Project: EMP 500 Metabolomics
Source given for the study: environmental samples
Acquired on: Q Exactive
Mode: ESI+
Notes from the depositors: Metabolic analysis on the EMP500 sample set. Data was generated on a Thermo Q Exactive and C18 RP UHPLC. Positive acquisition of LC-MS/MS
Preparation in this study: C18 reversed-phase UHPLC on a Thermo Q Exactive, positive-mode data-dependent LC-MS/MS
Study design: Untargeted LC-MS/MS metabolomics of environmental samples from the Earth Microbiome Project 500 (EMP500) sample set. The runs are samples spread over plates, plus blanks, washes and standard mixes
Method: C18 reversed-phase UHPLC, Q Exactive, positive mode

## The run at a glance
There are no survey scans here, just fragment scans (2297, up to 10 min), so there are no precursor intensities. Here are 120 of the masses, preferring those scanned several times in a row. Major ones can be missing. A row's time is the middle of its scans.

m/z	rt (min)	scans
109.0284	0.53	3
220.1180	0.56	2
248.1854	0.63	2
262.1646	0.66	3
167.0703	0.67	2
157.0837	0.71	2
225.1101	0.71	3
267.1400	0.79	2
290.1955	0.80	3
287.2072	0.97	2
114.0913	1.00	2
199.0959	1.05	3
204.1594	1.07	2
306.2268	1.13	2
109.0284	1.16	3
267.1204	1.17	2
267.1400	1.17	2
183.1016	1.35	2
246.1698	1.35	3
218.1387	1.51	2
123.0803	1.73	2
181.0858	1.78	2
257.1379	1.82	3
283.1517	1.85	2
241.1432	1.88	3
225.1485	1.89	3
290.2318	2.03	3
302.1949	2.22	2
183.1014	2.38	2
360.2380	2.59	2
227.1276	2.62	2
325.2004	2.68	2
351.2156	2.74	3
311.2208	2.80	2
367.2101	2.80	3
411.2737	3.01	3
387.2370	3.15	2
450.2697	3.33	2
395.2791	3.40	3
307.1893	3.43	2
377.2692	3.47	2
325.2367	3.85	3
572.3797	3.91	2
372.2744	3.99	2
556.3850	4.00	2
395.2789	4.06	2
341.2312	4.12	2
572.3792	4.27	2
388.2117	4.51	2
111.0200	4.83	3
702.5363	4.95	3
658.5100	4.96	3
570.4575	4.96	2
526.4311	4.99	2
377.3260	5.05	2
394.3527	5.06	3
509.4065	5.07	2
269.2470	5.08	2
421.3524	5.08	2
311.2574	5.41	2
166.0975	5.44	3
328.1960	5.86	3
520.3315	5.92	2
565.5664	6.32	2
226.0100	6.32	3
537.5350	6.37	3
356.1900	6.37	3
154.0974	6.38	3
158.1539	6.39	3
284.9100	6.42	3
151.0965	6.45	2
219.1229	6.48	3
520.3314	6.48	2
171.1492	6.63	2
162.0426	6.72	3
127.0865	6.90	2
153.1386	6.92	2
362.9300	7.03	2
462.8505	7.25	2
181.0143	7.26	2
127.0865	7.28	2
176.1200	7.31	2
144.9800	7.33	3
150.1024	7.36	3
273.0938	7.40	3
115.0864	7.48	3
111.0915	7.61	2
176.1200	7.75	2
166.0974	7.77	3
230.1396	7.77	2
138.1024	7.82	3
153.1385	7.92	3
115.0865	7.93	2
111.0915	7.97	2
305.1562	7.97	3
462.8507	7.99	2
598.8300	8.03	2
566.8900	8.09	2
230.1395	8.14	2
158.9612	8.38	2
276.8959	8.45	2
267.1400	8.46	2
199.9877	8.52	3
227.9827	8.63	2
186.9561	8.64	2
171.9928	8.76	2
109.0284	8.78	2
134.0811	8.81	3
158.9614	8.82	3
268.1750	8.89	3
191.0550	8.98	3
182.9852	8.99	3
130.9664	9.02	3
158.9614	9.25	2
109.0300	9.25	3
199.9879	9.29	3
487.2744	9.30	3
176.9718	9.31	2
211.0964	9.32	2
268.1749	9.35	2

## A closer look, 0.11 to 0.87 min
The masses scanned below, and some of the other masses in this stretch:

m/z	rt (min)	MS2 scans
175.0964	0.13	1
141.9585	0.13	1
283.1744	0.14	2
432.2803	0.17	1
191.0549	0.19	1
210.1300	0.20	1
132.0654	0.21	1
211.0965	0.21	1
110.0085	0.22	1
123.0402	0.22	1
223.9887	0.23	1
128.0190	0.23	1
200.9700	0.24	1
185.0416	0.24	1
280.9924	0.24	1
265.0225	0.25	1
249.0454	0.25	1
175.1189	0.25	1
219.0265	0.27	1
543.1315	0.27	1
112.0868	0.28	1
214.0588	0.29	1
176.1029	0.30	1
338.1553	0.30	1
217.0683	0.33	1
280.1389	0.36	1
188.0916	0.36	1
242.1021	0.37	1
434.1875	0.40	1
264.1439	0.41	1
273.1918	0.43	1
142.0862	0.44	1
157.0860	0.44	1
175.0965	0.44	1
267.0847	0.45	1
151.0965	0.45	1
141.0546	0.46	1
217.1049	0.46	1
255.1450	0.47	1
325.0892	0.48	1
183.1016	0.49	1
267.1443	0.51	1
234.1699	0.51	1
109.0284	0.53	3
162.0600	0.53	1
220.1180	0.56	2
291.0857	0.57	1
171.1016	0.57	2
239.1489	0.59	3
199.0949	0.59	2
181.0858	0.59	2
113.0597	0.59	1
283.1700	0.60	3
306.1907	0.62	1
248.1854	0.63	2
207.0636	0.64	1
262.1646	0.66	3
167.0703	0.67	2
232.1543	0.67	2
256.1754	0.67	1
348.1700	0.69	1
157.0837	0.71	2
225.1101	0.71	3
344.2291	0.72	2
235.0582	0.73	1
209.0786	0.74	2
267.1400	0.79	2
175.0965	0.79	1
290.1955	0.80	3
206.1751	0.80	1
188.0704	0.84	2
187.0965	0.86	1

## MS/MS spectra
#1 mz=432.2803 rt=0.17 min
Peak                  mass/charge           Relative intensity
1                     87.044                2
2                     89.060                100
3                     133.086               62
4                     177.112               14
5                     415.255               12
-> [M+NH4]+ of C18H38O10, probably Nonaethylene glycol, OCCOCCOCCOCCOCCOCCOCCOCCOCCO. Confidence 0.88. Class: Organooxygen compounds.
Peaks:
415.255 C18H39O10+ loss of NH3
177.112 C8H17O4+ (piece *CCOCCOCCOCCO)
133.086 C6H13O3+ (piece *CCOCCOCCO)
89.060 C4H9O2+ (piece *CCOCCO)
Structure candidates for C18H38O10 [M+NH4]+, most likely first:
Nonaethylene glycol, OCCOCCOCCOCCOCCOCCOCCOCCOCCO (0.88)
something else (0.12)

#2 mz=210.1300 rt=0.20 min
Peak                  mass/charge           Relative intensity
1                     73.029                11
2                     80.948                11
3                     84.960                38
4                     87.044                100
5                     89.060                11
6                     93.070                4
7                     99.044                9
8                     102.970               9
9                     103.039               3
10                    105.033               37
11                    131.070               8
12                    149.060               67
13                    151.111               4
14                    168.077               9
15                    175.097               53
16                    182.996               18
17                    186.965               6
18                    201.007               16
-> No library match. Formula: undetermined.

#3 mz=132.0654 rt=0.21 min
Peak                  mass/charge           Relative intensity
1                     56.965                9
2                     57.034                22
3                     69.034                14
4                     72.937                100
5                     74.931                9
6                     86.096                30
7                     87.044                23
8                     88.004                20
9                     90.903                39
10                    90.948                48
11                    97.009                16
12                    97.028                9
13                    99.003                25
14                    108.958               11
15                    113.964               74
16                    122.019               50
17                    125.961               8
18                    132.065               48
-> Tentative composition C5H10NO3+. Much of the strong signal is not assigned to this ion.

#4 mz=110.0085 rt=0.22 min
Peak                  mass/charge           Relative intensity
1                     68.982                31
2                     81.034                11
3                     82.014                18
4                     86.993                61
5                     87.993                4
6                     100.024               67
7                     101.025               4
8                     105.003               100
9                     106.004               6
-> Likely magnesium adduct ion: MgC3H4NO2+. Confidence 0.96.

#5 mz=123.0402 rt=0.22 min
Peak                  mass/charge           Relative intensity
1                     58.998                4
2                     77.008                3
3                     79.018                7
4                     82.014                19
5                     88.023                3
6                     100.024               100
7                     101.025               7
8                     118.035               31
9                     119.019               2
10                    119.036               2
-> Likely magnesium adduct ion: MgC4H7N2O+. Confidence 0.89.

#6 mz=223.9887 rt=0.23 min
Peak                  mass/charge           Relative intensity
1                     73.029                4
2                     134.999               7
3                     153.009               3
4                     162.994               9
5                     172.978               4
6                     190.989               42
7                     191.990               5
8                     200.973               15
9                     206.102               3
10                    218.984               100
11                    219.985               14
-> Likely metal adduct ion. Confidence 0.58.

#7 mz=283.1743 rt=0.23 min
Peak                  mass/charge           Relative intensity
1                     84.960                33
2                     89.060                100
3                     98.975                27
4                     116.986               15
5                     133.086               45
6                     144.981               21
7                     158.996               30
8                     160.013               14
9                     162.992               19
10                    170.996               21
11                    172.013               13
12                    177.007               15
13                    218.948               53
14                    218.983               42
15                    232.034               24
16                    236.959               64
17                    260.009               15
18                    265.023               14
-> Tentative composition C12H27O7+. A better scan would help confirm this. Much of the strong signal is not assigned to this ion.

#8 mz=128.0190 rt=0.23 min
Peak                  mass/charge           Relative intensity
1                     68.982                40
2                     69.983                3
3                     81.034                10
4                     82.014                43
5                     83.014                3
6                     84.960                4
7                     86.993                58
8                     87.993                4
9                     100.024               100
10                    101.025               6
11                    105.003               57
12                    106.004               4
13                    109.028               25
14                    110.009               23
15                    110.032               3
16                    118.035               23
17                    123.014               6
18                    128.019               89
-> Likely magnesium adduct ion: MgC3H6NO3+. Confidence 0.73.

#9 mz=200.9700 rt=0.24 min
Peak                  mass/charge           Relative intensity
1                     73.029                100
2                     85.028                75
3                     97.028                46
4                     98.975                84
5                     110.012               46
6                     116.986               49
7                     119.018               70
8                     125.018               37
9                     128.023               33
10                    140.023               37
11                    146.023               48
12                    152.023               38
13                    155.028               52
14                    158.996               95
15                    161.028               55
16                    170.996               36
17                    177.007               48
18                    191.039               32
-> Likely inorganic or metal-containing ion. A better scan would help confirm this. Confidence 0.78.

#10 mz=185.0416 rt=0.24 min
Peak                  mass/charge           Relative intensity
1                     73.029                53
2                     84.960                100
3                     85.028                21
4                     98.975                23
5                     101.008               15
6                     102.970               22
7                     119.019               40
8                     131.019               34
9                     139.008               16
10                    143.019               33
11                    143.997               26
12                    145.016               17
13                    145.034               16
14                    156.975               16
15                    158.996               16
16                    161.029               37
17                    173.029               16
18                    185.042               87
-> Tentative composition C6H10NaO5+. A better scan would help confirm this. Much of the strong signal is not assigned to this ion.

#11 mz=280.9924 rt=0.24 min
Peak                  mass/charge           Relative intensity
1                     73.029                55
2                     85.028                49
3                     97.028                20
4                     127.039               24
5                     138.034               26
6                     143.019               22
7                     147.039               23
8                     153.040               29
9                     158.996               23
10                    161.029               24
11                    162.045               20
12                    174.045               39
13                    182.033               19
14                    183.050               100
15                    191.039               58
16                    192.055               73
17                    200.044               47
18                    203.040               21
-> Likely inorganic or metal-containing ion. A better scan would help confirm this. Confidence 0.75.

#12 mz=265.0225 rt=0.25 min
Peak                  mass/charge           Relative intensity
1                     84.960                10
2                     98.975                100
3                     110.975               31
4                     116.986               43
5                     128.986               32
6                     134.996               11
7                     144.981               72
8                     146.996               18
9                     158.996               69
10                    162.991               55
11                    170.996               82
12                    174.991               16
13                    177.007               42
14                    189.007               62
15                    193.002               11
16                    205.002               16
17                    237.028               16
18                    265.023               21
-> Likely calcium adduct ion: CaC7H13O8+. Confidence 0.97.

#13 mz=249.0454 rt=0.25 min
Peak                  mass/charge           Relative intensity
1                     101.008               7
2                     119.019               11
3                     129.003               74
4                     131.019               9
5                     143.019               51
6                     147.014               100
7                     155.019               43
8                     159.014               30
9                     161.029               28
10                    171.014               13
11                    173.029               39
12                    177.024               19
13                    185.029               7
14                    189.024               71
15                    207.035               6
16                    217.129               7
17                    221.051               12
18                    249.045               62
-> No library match. Formula: undetermined. Precursor loses CO to 221.051, C2H4O2 to 189.024.

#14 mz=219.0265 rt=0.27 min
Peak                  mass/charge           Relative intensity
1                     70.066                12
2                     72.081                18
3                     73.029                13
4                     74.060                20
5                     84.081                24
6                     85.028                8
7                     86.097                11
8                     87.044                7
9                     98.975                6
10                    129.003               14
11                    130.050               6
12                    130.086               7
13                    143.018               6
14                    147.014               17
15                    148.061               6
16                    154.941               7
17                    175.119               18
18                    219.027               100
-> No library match. Formula: undetermined. Low-mass fragments fit 130.050 C5H8NO3+, 85.028 C4H5O2+, 74.060 C3H8NO+, 73.029 C3H5O2+, 70.066 C4H8N+.

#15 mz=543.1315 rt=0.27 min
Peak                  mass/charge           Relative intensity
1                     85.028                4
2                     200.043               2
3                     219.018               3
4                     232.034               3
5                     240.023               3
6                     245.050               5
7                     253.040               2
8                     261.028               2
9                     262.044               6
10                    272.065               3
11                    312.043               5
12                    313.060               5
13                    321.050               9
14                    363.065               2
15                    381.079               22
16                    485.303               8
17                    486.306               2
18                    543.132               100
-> C21H28NaO15+; most likely C21H28O15 as [M+Na]+. No structure assigned. A better scan would help confirm this. Confidence 0.88.
Peaks:
543.132 C21H28NaO15+ precursor
381.079 C15H18NaO10+ loss of C6H10O5
272.065 C13H13NaO5+•
262.044 C11H11NaO6+•
245.050 C6H13O10+
240.023 C8H9NaO7+•
232.034 C10H9NaO5+•
85.028 C4H5O2+

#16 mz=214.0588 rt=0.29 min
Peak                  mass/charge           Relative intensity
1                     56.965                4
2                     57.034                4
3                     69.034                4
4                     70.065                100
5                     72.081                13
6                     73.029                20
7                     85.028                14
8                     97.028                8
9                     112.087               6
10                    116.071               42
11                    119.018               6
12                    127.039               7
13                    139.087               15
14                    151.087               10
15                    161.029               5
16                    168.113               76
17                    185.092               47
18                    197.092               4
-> [M+K]+ of C6H13N3O3, probably Citrulline, NC(=O)NCCCC(N)C(=O)O. Confidence 0.82. Class: Carboxylic acids and derivatives. Another ion of the same compound would help confirm this.
Peaks:
116.071 C5H10NO2+ (piece *CCCC(N)C(=O)O)
112.087 C5H10N3+ loss of CH3KO3
97.028 C5H5O2+
85.028 C4H5O2+ loss of C2H8KN3O
73.029 C3H5O2+ loss of C3H8KN3O
72.081 C4H10N+ loss of C2H3KN2O3
70.065 C4H8N+ loss of C2H5KN2O3
69.034 C4H5O+ loss of C2H8KN3O2
57.034 C3H5O+ loss of C3H8KN3O2

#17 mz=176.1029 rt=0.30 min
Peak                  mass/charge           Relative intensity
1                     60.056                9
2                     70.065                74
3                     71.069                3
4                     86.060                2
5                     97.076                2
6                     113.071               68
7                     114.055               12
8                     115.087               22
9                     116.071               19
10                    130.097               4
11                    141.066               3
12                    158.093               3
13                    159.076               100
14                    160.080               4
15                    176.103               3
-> Comes out with scan 16, and together they fit one molecule, C6H13N3O3, as [M+K]+ there and [M+H]+ here. Level 2: Citrulline | C6H13N3O3 | [M+H]+ | NC(=O)NCCCC(N)C(=O)O. Belongs to Organic acids and derivatives > Carboxylic acids and derivatives.
Peaks:
176.103 C6H14N3O3+ precursor
159.076 C6H11N2O3+ loss of NH3
141.066 C6H9N2O2+ loss of H2O + NH3
130.097 C5H12N3O+ loss of CH2O2
116.071 C5H10NO2+ (piece *CCCC(N)C(=O)O)
115.087 C5H11N2O+ loss of CH3NO2
114.055 C5H8NO2+ loss of CH6N2O
113.071 C5H9N2O+ loss of CH5NO2
97.076 C5H9N2+ loss of CH5NO3
86.060 C4H8NO+ loss of C2H6N2O2
70.065 C4H8N+ loss of C2H6N2O3

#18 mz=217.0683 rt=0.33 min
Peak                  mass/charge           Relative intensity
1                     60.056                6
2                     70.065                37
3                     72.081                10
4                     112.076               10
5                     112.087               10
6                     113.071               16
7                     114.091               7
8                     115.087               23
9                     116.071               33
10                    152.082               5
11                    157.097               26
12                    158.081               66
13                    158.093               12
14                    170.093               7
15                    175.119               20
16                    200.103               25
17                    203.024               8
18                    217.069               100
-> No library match. Formula: undetermined. Low-mass fragments fit 152.082 C7H10N3O+, 113.071 C5H9N2O+, 112.076 C6H10NO+, 70.065 C4H8N+.

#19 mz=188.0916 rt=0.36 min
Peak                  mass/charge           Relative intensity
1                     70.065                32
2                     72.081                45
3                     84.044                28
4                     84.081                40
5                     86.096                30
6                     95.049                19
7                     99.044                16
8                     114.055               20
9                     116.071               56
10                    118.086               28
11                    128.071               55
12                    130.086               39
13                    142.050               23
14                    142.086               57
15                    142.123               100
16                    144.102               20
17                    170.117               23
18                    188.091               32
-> C8H14NO4+; most likely C8H13NO4 as [M+H]+. No structure assigned. Confidence 0.91.
Peaks:
188.091 C8H14NO4+ precursor
144.102 C7H14NO2+ loss of CO2
142.086 C7H12NO2+ loss of CH2O2
142.050 C6H8NO3+ loss of C2H6O
130.086 C6H12NO2+ loss of C2H2O2
128.071 C6H10NO2+ loss of C2H4O2
118.086 C5H12NO2+ loss of C3H2O2
116.071 C5H10NO2+ loss of C3H4O2
114.055 C5H8NO2+ loss of C3H6O2
99.044 C5H7O2+ loss of C3H7NO2
95.049 C6H7O+ loss of C2H7NO3
86.096 C5H12N+ loss of C3H2O4
84.081 C5H10N+ loss of C3H4O4
84.044 C4H6NO+ loss of C4H8O3
72.081 C4H10N+ loss of C4H4O4
70.065 C4H8N+ loss of C4H6O4

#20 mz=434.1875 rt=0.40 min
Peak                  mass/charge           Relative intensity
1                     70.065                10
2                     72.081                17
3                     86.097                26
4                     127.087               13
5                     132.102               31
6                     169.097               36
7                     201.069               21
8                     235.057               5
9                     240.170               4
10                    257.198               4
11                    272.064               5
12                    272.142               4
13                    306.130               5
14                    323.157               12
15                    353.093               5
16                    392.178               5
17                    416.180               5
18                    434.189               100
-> C17H32N5O4S2+; most likely C17H31N5O4S2 as [M+H]+. No structure assigned. A better scan would help confirm this. Confidence 0.74.
Peaks:
434.189 C17H32N5O4S2+ precursor
416.180 C17H30N5O3S2+ loss of H2O
392.178 C15H30N5O3S2+ loss of C2H2O
323.157 C12H27N4O2S2+ loss of C5H5NO2
306.130 C12H24N3O2S2+ loss of C5H8N2O2
272.142 C12H22N3O2S+ loss of C5H10N2O2S
257.198 C12H25N4O2+ loss of C5H7NO2S2
240.170 C12H22N3O2+ loss of C5H10N2O2S2
169.097 C8H13N2O2+
132.102 C6H14NO2+
127.087 C6H11N2O+
86.097 C5H12N+
72.081 C4H10N+
70.065 C4H8N+

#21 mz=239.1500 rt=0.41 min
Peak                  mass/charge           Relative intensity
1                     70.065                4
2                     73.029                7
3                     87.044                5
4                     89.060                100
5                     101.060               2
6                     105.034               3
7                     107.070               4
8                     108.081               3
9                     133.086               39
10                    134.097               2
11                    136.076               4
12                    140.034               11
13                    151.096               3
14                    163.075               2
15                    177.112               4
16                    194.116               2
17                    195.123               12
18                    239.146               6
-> [M+H]+ of C10H22O6, probably pentaethylene glycol, OCCOCCOCCOCCOCCO. Confidence 0.76. Class: Organooxygen compounds.
Peaks:
239.146 C10H23O6+ precursor
195.123 C8H19O5+ loss of C2H4O
177.112 C8H17O4+ (piece *CCOCCOCCOCCO)
133.086 C6H13O3+ (piece *CCOCCOCCO)
89.060 C4H9O2+ (piece *CCOCCO)
87.044 C4H7O2+
73.029 C3H5O2+
Structure candidates for C10H22O6 [M+H]+, most likely first:
pentaethylene glycol, OCCOCCOCCOCCOCCO (0.76)
something else (0.24)

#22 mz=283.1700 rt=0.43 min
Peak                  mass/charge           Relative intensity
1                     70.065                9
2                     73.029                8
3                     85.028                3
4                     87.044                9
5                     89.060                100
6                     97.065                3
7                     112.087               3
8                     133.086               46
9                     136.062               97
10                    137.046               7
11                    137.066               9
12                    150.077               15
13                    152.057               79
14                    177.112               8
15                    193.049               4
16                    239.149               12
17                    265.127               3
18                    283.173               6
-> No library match. Formula: undetermined. Low-mass fragments fit 150.077 C6H8N5+, 136.062 C5H6N5+, 133.086 C6H13O3+, 89.060 C4H9O2+, 87.044 C4H7O2+, 73.029 C3H5O2+, 70.065 C4H8N+.

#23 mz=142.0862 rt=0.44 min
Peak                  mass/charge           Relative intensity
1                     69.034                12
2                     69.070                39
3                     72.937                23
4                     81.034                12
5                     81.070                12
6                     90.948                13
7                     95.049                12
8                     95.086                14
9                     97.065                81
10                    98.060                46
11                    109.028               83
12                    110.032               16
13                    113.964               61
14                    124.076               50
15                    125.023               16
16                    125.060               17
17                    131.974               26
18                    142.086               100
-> Composition C7H12NO2+; not identified further. Confidence 0.99.
Peaks:
142.086 C7H12NO2+ precursor
125.060 C7H9O2+ loss of NH3
124.076 C7H10NO+ loss of H2O
98.060 C5H8NO+ loss of C2H4O
97.065 C6H9O+ loss of CH3NO
95.049 C6H7O+ loss of CH5NO
81.070 C6H9+ loss of CH3NO2
81.034 C5H5O+ loss of C2H7NO
69.070 C5H9+ loss of C2H3NO2
69.034 C4H5O+ loss of C3H7NO

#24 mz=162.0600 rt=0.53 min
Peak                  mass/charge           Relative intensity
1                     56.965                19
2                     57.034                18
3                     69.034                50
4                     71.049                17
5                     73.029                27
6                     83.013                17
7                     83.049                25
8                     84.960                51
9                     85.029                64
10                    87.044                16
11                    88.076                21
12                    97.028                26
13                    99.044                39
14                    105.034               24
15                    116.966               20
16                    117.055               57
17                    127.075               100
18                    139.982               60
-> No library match. Formula: undetermined. Low-mass fragments fit 99.044 C5H7O2+, 88.076 C4H10NO+, 87.044 C4H7O2+, 85.029 C4H5O2+, 83.049 C5H7O+, 73.029 C3H5O2+, 71.049 C4H7O+, 69.034 C4H5O+, 57.034 C3H5O+.

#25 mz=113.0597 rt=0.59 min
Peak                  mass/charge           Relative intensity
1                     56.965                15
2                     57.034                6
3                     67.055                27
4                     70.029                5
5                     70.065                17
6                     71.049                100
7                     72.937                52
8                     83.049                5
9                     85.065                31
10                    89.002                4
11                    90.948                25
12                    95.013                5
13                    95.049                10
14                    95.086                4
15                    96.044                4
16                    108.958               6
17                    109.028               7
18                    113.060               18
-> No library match. Formula: undetermined. Precursor loses CO to 85.065, C2H2O to 71.049, CH2O2 to 67.055. Low-mass fragments fit 95.049 C6H7O+, 85.065 C5H9O+, 83.049 C5H7O+, 71.049 C4H7O+, 67.055 C5H7+, 57.034 C3H5O+.

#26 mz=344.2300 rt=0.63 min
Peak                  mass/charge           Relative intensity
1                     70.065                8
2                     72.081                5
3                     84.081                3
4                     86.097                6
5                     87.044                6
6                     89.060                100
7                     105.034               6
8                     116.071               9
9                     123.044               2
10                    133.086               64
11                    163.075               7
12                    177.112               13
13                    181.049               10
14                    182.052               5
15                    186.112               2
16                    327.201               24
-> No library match. Formula: undetermined. Low-mass fragments fit 133.086 C6H13O3+, 116.071 C5H10NO2+, 89.060 C4H9O2+, 87.044 C4H7O2+, 86.097 C5H12N+, 70.065 C4H8N+.

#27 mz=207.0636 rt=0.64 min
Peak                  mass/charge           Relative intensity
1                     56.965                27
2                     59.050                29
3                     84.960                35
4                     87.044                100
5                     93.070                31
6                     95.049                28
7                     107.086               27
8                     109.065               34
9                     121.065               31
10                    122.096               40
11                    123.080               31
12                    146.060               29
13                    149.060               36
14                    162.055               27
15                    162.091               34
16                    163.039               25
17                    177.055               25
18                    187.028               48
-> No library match. Formula: undetermined. Low-mass fragments fit 123.080 C8H11O+, 121.065 C8H9O+, 109.065 C7H9O+, 107.086 C8H11+, 95.049 C6H7O+, 93.070 C7H9+, 87.044 C4H7O2+, 59.050 C3H7O+.

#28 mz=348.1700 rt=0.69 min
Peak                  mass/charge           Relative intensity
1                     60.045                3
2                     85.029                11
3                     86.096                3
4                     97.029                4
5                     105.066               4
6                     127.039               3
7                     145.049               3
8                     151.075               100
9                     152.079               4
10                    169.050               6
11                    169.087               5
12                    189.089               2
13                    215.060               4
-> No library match. Formula: undetermined. Low-mass fragments fit 169.050 C8H9O4+, 151.075 C9H11O2+, 85.029 C4H5O2+.

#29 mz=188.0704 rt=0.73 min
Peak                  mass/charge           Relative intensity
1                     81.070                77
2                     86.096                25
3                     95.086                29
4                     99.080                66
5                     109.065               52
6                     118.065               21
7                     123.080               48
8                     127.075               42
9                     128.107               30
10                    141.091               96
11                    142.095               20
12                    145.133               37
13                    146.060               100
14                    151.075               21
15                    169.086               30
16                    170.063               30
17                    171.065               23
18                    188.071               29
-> Composition C11H10NO2+; not identified further. Much of the strong signal is not assigned to this ion.

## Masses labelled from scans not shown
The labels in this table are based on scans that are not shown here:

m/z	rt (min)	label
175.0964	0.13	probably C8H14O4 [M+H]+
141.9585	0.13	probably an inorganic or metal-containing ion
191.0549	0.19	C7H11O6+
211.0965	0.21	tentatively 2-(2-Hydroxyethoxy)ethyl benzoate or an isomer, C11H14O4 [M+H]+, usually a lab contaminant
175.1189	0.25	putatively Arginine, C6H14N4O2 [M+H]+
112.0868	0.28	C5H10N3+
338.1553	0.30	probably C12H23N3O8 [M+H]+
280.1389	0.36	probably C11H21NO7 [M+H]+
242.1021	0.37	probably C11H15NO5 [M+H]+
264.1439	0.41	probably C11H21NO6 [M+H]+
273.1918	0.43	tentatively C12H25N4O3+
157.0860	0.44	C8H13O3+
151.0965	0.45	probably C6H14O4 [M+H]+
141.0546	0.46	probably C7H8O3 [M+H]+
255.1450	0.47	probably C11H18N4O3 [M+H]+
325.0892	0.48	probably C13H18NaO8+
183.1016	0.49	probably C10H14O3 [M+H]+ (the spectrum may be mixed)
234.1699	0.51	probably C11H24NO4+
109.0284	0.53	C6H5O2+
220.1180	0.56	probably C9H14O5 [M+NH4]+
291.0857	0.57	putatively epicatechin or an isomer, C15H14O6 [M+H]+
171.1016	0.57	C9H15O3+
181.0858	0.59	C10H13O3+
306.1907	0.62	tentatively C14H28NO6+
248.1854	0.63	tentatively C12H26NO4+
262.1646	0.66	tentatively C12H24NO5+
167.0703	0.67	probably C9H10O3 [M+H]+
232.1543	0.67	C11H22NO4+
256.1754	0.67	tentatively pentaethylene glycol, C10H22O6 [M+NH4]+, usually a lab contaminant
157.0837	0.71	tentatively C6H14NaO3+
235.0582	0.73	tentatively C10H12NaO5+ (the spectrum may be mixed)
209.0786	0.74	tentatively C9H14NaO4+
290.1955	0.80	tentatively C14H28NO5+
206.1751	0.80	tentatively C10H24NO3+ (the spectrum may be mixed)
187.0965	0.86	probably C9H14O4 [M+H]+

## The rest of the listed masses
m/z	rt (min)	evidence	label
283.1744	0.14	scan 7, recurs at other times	tentatively C12H27O7+ (the spectrum may be mixed) (perhaps background, or a peak's tail)
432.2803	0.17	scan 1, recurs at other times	likely Nonaethylene glycol, C18H38O10 [M+NH4]+, usually a lab contaminant (perhaps background, or a peak's tail)
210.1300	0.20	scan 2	not assigned
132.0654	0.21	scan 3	tentatively C5H10NO3+ (the spectrum may be mixed)
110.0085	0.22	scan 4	probably a magnesium adduct ion
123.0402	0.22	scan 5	probably a magnesium adduct ion
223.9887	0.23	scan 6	probably a metal adduct ion
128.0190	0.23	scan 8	probably a magnesium adduct ion
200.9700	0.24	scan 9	probably an inorganic or metal-containing ion
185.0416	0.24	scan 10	tentatively C6H10NaO5+ (the spectrum may be mixed)
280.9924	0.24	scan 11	probably an inorganic or metal-containing ion
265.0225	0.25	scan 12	probably a calcium adduct ion
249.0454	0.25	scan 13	not assigned
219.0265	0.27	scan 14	not assigned
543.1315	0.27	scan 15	probably C21H28O15 [M+Na]+
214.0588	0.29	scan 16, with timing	probably [M+K]+ of the molecule that gives 176.1029 (putatively Citrulline)
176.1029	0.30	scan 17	putatively Citrulline, C6H13N3O3 [M+H]+
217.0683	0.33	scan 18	not assigned
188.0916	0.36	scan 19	probably C8H13NO4 [M+H]+
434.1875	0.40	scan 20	probably C17H31N5O4S2 [M+H]+
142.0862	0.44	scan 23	C7H12NO2+
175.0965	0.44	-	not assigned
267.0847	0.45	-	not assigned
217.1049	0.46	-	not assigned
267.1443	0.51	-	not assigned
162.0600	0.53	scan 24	not assigned
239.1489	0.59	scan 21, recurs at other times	likely pentaethylene glycol, C10H22O6 [M+H]+, usually a lab contaminant (perhaps background, or a peak's tail)
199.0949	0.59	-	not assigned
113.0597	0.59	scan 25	not assigned
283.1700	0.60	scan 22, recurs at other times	not assigned (perhaps background, or a peak's tail)
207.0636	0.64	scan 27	not assigned
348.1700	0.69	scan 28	not assigned
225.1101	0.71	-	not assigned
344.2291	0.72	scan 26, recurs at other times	not assigned (perhaps background, or a peak's tail)
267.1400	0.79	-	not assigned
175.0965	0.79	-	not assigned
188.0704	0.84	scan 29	probably C11H10NO2+ (the spectrum may be mixed)

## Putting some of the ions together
- At 0.30 min, 2 masses probably come from one molecule, putatively Citrulline (C6H13N3O3): 176.1029 [M+H]+ and 214.0588 [M+K]+.